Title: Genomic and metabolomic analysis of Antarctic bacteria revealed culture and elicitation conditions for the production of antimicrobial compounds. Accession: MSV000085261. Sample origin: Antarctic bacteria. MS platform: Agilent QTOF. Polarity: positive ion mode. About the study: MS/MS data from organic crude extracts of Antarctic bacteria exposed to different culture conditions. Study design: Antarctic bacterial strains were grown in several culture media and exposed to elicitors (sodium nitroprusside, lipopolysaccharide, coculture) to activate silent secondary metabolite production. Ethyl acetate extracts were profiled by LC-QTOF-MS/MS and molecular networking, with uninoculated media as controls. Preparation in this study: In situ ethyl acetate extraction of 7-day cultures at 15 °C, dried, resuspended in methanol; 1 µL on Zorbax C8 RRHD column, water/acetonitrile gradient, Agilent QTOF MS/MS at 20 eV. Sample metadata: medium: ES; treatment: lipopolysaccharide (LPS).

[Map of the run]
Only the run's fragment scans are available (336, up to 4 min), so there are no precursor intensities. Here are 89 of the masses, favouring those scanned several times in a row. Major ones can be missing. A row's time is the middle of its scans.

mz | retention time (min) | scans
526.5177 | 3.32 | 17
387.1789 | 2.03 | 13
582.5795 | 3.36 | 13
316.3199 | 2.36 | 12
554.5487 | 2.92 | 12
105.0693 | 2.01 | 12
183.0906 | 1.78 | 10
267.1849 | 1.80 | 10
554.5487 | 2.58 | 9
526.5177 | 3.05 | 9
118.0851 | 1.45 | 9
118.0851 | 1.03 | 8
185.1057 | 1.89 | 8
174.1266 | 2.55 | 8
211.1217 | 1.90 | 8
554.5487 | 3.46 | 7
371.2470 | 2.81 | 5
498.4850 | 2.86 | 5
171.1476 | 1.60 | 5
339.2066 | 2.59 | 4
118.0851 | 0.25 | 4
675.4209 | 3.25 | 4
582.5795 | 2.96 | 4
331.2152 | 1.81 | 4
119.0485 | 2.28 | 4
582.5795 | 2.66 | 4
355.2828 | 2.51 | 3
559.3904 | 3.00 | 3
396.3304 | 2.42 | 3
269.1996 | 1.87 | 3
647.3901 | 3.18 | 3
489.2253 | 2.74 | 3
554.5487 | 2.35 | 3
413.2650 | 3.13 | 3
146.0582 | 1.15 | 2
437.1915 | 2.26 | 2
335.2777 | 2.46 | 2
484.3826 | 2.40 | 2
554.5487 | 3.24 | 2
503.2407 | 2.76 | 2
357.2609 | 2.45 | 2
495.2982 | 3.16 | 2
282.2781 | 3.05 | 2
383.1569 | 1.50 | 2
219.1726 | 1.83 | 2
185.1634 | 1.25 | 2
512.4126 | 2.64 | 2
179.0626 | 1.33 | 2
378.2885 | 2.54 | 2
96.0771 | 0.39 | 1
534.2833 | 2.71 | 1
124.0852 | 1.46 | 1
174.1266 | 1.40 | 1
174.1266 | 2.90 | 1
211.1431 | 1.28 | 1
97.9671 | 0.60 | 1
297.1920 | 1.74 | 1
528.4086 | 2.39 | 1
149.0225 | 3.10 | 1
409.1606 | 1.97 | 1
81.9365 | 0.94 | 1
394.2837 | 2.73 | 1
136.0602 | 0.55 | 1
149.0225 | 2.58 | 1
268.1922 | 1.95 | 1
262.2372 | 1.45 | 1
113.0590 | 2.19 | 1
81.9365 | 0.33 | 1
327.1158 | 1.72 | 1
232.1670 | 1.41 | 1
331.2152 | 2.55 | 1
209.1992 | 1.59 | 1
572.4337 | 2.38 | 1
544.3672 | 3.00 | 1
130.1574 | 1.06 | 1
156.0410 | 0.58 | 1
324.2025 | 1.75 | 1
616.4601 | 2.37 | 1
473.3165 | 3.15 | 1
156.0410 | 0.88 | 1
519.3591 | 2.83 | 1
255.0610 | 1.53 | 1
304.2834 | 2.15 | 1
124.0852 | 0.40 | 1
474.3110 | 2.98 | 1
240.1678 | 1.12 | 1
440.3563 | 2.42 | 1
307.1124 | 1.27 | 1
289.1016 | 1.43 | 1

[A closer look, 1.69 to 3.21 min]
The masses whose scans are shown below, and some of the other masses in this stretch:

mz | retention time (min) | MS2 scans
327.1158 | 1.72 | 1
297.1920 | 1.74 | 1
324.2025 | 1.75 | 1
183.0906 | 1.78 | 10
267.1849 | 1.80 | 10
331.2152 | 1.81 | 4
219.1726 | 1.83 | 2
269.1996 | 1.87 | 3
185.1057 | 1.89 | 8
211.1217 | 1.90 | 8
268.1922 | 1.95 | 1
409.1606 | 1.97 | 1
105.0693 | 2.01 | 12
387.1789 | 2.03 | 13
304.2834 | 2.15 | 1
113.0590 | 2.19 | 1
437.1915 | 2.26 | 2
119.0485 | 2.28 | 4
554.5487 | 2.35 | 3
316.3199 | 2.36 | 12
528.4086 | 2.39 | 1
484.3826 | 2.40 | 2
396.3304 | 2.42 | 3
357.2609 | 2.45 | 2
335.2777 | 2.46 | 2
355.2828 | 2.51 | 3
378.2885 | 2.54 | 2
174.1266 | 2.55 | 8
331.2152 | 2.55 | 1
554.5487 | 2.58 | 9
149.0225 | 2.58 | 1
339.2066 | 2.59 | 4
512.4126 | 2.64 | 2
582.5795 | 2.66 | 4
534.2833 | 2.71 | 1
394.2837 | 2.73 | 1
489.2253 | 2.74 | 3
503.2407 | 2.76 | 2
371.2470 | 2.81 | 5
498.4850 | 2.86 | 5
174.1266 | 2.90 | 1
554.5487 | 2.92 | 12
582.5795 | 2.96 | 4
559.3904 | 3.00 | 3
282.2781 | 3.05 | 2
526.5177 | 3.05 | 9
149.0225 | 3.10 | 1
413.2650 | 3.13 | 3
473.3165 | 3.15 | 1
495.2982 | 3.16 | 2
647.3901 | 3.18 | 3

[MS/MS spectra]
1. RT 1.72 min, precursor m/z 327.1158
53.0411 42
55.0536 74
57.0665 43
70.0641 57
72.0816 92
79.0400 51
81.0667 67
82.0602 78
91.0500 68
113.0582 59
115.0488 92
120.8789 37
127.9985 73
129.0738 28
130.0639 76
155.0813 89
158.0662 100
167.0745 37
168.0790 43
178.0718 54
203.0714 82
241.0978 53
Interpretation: Low-mass fragments fit 115.0488 C4H7N2O2+, 72.0816 C4H10N+, 70.0641 C4H8N+, 55.0536 C4H7+. Often a marker: 70.0641 (proline immonium); isomers are possible. No formula scored well. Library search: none.

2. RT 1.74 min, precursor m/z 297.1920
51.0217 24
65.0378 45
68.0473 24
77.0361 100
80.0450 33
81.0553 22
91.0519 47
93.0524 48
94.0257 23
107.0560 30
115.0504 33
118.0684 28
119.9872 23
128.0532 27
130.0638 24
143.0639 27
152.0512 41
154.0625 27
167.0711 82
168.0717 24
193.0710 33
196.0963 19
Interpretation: Composition C19H25N2O+; not identified further. This scan alone may not settle the call. Some main peaks are unassigned, so the spectrum may be mixed.

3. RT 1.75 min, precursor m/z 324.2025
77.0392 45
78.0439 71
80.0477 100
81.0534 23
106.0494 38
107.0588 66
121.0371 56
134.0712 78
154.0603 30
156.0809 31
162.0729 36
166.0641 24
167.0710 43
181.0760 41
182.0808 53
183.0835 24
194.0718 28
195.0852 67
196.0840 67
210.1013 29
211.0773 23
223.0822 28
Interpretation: Ion formula probably C20H26N3O+. This scan alone may not settle the call. Some main peaks are unassigned, so the spectrum may be mixed.

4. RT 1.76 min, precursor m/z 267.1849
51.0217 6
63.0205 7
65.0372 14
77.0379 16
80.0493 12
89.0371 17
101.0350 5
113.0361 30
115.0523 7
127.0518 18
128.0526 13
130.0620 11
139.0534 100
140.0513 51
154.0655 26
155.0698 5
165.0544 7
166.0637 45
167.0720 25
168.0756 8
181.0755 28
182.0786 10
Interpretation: Reads as calcium adduct ion (CaC14H29NO+). (p = 0.55)

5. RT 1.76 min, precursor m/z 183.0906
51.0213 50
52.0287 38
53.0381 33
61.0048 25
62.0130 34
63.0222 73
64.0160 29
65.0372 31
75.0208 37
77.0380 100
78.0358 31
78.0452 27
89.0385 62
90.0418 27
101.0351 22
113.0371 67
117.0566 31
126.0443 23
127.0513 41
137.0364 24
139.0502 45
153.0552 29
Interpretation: C12H11N2+; most likely C12H10N2 as [M+H]+. No structure assigned. Some main peaks are unassigned, so the spectrum may be mixed.

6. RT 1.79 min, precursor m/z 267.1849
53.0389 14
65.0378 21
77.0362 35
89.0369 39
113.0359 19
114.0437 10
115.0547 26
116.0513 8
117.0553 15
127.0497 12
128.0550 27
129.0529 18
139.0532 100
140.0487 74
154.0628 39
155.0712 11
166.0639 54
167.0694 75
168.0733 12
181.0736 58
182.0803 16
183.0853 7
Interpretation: Reads as calcium adduct ion (CaC14H29NO+). (p = 0.55)

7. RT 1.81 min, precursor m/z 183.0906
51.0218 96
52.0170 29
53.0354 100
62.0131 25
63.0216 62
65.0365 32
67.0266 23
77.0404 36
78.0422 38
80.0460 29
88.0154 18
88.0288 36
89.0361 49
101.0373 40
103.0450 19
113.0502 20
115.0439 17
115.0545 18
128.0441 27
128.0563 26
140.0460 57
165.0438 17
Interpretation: Composition C12H11N2+; not identified further. This scan alone may not settle the call. Some main peaks are unassigned, so the spectrum may be mixed.

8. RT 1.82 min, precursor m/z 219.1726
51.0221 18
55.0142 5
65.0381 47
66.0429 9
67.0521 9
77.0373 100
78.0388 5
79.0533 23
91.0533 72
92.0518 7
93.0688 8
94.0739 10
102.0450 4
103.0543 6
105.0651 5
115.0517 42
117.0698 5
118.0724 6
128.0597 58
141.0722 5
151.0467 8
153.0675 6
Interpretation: Composition C15H23O+; not identified further. (p = 0.99).
Peaks: m/z 117.0698 C9H9+ loss of C6H14O; m/z 103.0543 C8H7+ loss of C7H16O; m/z 93.0688 C7H9+ loss of C8H14O; m/z 91.0533 C7H7+ loss of C8H16O; m/z 79.0533 C6H7+ loss of C9H16O; m/z 77.0373 C6H5+ loss of C9H18O; m/z 65.0381 C5H5+ loss of C10H18O; m/z 51.0221 C4H3+ loss of C11H20O

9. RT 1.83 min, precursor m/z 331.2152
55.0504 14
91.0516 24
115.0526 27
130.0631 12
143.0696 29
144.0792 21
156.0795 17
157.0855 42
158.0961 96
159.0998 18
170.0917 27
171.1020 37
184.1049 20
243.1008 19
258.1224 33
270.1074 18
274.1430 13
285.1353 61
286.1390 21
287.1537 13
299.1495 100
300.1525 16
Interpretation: Ion formula probably C23H27N2+. This scan alone may not settle the call. Some main peaks are unassigned, so the spectrum may be mixed.

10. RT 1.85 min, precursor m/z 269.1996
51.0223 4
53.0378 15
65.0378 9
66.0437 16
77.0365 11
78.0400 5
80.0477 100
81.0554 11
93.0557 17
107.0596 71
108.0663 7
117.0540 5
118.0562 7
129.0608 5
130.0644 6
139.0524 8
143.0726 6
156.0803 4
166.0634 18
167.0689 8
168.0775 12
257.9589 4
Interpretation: [M+H]+ of C18H24N2, probably 6PPD, CC(C)CC(C)Nc1ccc(Nc2ccccc2)cc1. (p = 0.88). Likely class: Organonitrogen compounds.
Peaks: m/z 156.0803 C11H10N+ loss of C7H15N; m/z 139.0524 C11H7+ loss of C7H18N2; m/z 130.0644 C9H8N+ loss of C9H17N; m/z 107.0596 C6H7N2+ loss of C12H18; m/z 80.0477 C5H6N+ loss of C13H19N; m/z 65.0378 C5H5+; m/z 53.0378 C4H5+; m/z 51.0223 C4H3+
Chance of each structure for C18H24N2 [M+H]+: 6PPD, CC(C)CC(C)Nc1ccc(Nc2ccccc2)cc1: 88%; 4-N-hexan-2-yl-1-N-phenylbenzene-1,4-diamine, CCCCC(C)Nc1ccc(Nc2ccccc2)cc1: 4%; none of these: 8%

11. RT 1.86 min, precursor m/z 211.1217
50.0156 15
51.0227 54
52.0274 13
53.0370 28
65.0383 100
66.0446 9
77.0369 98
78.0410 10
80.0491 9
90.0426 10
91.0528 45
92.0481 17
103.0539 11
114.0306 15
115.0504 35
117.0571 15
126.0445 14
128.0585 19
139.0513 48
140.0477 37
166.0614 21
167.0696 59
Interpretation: C14H15N2+; most likely C14H14N2 as [M+H]+. No structure assigned. (p = 0.87).
Peaks: m/z 140.0477 C10H6N+ loss of C4H9N; m/z 103.0539 C8H7+ loss of C6H8N2; m/z 92.0481 C6H6N+ loss of C8H9N; m/z 91.0528 C7H7+ loss of C7H8N2; m/z 80.0491 C5H6N+ loss of C9H9N; m/z 77.0369 C6H5+ loss of C8H10N2; m/z 65.0383 C5H5+ loss of C9H10N2; m/z 53.0370 C4H5+ loss of C10H10N2; m/z 51.0227 C4H3+ loss of C10H12N2
Chance of each structure for C14H14N2 [M+H]+: N,N-diphenylaziridin-1-amine, c1ccc(N(c2ccccc2)N2CC2)cc1: 7%; 2-ethenyl-1,1-diphenylhydrazine, C=CNN(c1ccccc1)c1ccccc1: 5%; none of these: 88%

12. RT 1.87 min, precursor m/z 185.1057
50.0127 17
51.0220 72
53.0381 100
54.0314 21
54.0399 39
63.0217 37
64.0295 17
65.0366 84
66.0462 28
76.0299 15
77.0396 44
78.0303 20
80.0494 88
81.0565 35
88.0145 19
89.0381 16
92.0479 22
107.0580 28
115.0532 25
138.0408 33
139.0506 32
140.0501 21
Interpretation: C12H13N2+; most likely C12H12N2 as [M+H]+. No structure assigned. (p = 0.97).
Peaks: m/z 140.0501 C10H6N+ loss of C2H7N; m/z 115.0532 C9H7+ loss of C3H6N2; m/z 92.0479 C6H6N+ loss of C6H7N; m/z 89.0381 C7H5+ loss of C5H8N2; m/z 80.0494 C5H6N+ loss of C7H7N; m/z 77.0396 C6H5+ loss of C6H8N2; m/z 63.0217 C5H3+ loss of C7H10N2; m/z 53.0381 C4H5+ loss of C8H8N2; m/z 51.0220 C4H3+ loss of C8H10N2

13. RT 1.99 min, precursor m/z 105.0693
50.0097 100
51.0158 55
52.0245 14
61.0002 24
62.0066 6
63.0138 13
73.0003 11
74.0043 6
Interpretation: Composition C8H9+; not identified further. Some main peaks are unassigned, so the spectrum may be mixed.

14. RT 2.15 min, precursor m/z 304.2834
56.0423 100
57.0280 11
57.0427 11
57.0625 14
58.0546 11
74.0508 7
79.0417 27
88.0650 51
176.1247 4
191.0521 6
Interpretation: Ion formula probably C17H38NO3+. Another ion of the same compound would help confirm this. Some main peaks are unassigned, so the spectrum may be mixed.

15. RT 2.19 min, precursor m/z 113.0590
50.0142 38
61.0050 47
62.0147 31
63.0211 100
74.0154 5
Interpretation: C6H9O2+; most likely C6H8O2 as [M+H]+. No structure assigned. (p = 0.78).
Peaks: m/z 63.0211 C5H3+
Chance of each structure for C6H8O2 [M+H]+: 2-(Methoxymethyl)furan, COCc1ccco1: 34%; 6-methyl-2,7-dioxabicyclo[3.2.0]hept-3-ene, CC1OC2OC=CC12: 4%; none of these: 62%

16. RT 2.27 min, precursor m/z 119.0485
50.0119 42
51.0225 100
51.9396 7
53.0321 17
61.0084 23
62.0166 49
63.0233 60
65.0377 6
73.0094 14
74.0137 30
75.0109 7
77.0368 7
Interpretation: C8H7O+; most likely C8H6O as [M+H]+. No structure assigned. (p = 0.91).
Peaks: m/z 77.0368 C6H5+ loss of C2H2O; m/z 65.0377 C5H5+ loss of C3H2O; m/z 63.0233 C5H3+ loss of C3H4O; m/z 51.0225 C4H3+ loss of C4H4O

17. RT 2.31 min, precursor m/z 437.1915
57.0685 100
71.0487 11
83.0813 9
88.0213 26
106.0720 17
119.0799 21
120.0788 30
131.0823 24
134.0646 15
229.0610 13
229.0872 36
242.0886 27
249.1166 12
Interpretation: Ion formula probably C24H30NaO6+. This scan alone may not settle the call. (p = 0.81).
Peaks: m/z 229.0872 C14H13O3+; m/z 229.0610 C15H10NaO+; m/z 71.0487 C4H7O+; m/z 57.0685 C4H9+
Chance of each structure for C24H30O6 [M+Na]+: Eplerenone, COC(=O)C1CC2=CC(=O)CCC2(C)C23OC2CC2(C)C(CCC24CCC(=O)O4)C13: 24%; none of these: 76%

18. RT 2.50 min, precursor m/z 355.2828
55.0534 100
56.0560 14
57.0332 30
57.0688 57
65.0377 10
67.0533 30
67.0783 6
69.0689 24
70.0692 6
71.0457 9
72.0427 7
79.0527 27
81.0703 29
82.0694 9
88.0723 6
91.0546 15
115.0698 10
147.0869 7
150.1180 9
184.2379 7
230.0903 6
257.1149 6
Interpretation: Composition C21H39O4+; not identified further. (p = 1.00).
Peaks: m/z 91.0546 C7H7+; m/z 81.0703 C6H9+; m/z 79.0527 C6H7+; m/z 69.0689 C5H9+; m/z 67.0533 C5H7+; m/z 65.0377 C5H5+; m/z 57.0688 C4H9+; m/z 57.0332 C3H5O+; m/z 55.0534 C4H7+

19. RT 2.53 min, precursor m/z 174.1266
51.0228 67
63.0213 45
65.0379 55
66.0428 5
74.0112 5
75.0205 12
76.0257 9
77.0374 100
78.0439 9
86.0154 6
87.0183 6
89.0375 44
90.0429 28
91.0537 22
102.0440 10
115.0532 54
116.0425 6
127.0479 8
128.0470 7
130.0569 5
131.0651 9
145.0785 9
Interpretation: Composition C12H16N+; not identified further. (p = 1.00).
Peaks: m/z 115.0532 C9H7+ loss of C3H9N; m/z 91.0537 C7H7+ loss of C5H9N; m/z 89.0375 C7H5+ loss of C5H11N; m/z 77.0374 C6H5+ loss of C6H11N; m/z 65.0379 C5H5+ loss of C7H11N; m/z 63.0213 C5H3+ loss of C7H13N; m/z 51.0228 C4H3+ loss of C8H13N

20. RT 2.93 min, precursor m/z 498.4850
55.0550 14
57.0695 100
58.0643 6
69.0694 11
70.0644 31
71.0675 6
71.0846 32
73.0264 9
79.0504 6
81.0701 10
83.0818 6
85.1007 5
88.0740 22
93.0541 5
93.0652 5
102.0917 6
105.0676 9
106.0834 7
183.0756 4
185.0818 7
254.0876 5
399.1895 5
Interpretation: Composition C31H64NO3+; not identified further. (p = 0.93).
Peaks: m/z 93.0541 C3H9O3+; m/z 85.1007 C6H13+; m/z 81.0701 C6H9+; m/z 71.0846 C5H11+; m/z 69.0694 C5H9+; m/z 57.0695 C4H9+; m/z 55.0550 C4H7+

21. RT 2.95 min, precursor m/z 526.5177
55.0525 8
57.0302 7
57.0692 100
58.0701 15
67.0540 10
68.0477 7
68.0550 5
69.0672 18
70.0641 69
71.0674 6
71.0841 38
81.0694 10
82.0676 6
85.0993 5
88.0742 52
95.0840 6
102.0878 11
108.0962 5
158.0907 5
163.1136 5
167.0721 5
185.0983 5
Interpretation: Composition C33H68NO3+; not identified further. (p = 0.96).
Peaks: m/z 95.0840 C7H11+; m/z 85.0993 C6H13+; m/z 81.0694 C6H9+; m/z 71.0841 C5H11+; m/z 67.0540 C5H7+; m/z 57.0692 C4H9+; m/z 55.0525 C4H7+

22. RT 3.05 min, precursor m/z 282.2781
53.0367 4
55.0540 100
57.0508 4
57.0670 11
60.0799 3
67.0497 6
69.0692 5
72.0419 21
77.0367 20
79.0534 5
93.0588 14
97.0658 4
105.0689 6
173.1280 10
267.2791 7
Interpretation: Composition C18H36NO+; not identified further. (p = 1.00). Likely class: Fatty Acyls. May be an in-source fragment.
Peaks: m/z 105.0689 C8H9+; m/z 97.0658 C6H9O+ loss of C12H27N; m/z 79.0534 C6H7+; m/z 77.0367 C6H5+; m/z 69.0692 C5H9+; m/z 55.0540 C4H7+

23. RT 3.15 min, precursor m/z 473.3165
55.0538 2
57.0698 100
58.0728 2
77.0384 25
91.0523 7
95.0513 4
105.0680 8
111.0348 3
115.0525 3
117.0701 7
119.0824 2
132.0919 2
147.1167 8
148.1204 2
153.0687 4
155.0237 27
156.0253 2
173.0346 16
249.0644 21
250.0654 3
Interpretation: Composition C29H46O3P+; not identified further. (p = 0.98).
Peaks: m/z 249.0644 C13H14O3P+; m/z 173.0346 C7H10O3P+; m/z 147.1167 C11H15+; m/z 117.0701 C9H9+; m/z 105.0680 C8H9+; m/z 91.0523 C7H7+; m/z 77.0384 C6H5+; m/z 57.0698 C4H9+

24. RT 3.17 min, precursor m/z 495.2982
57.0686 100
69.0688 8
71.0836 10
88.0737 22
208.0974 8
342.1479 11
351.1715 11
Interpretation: C29H45NaO3P+; most likely C29H45O3P as [M+Na]+. No structure assigned. (p = 0.91). Likely class: Benzene and substituted derivatives. Another ion of the same compound would help confirm this.
Peaks: m/z 71.0836 C5H11+; m/z 69.0688 C5H9+; m/z 57.0686 C4H9+

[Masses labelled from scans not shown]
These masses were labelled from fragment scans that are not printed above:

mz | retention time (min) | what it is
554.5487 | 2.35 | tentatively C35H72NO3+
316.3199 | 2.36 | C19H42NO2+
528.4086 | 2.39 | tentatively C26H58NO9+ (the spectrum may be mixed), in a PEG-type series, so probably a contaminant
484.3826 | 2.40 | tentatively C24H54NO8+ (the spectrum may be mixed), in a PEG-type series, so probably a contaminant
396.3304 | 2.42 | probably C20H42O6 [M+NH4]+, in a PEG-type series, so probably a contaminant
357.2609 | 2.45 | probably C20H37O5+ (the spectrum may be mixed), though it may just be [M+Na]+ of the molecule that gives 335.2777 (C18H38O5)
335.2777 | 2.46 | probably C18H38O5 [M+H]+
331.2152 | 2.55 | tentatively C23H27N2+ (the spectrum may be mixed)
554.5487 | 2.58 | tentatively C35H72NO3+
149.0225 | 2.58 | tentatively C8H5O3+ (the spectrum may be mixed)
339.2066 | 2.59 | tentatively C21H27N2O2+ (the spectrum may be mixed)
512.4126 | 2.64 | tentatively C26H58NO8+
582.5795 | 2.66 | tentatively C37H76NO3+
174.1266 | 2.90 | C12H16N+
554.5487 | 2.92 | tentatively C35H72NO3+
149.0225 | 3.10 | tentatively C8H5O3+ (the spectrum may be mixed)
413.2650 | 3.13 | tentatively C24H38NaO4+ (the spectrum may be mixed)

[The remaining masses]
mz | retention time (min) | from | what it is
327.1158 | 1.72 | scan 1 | unknown
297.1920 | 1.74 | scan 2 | probably C19H25N2O+ (the spectrum may be mixed)
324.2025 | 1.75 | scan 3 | tentatively C20H26N3O+ (the spectrum may be mixed)
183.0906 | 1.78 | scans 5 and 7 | probably C12H10N2 [M+H]+ (the spectrum may be mixed)
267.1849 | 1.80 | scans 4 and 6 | probably a calcium adduct ion
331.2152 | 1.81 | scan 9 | tentatively C23H27N2+ (the spectrum may be mixed)
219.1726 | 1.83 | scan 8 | C15H23O+
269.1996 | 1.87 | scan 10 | likely 6PPD, C18H24N2 [M+H]+, usually a lab contaminant
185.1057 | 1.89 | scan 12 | probably C12H12N2 [M+H]+
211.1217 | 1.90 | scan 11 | probably C14H14N2 [M+H]+
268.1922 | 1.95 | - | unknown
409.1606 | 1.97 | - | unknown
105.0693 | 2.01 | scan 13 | probably C8H9+ (the spectrum may be mixed)
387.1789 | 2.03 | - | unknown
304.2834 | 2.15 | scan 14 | tentatively C17H38NO3+ (the spectrum may be mixed)
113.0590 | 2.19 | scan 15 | probably C6H8O2 [M+H]+
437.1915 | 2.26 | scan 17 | tentatively C24H30NaO6+
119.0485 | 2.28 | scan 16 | probably C8H6O [M+H]+
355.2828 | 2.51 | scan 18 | C21H39O4+
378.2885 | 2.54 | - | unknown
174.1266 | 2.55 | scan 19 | C12H16N+
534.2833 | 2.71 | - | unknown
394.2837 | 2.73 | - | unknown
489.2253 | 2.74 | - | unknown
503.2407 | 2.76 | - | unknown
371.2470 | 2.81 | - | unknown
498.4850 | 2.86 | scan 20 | C31H64NO3+
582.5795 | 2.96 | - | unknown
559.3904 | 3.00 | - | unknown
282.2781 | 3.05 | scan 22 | C18H36NO+
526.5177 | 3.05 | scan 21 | C33H68NO3+
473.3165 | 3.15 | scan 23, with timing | probably [M+H]+ of the molecule that gives 495.2982 (C29H45O3P)
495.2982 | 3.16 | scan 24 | probably C29H45O3P [M+Na]+
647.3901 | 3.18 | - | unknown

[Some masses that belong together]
- At 3.16 min, 2 masses probably come from one molecule, C29H45O3P: 495.2982 [M+Na]+ and 473.3165 [M+H]+.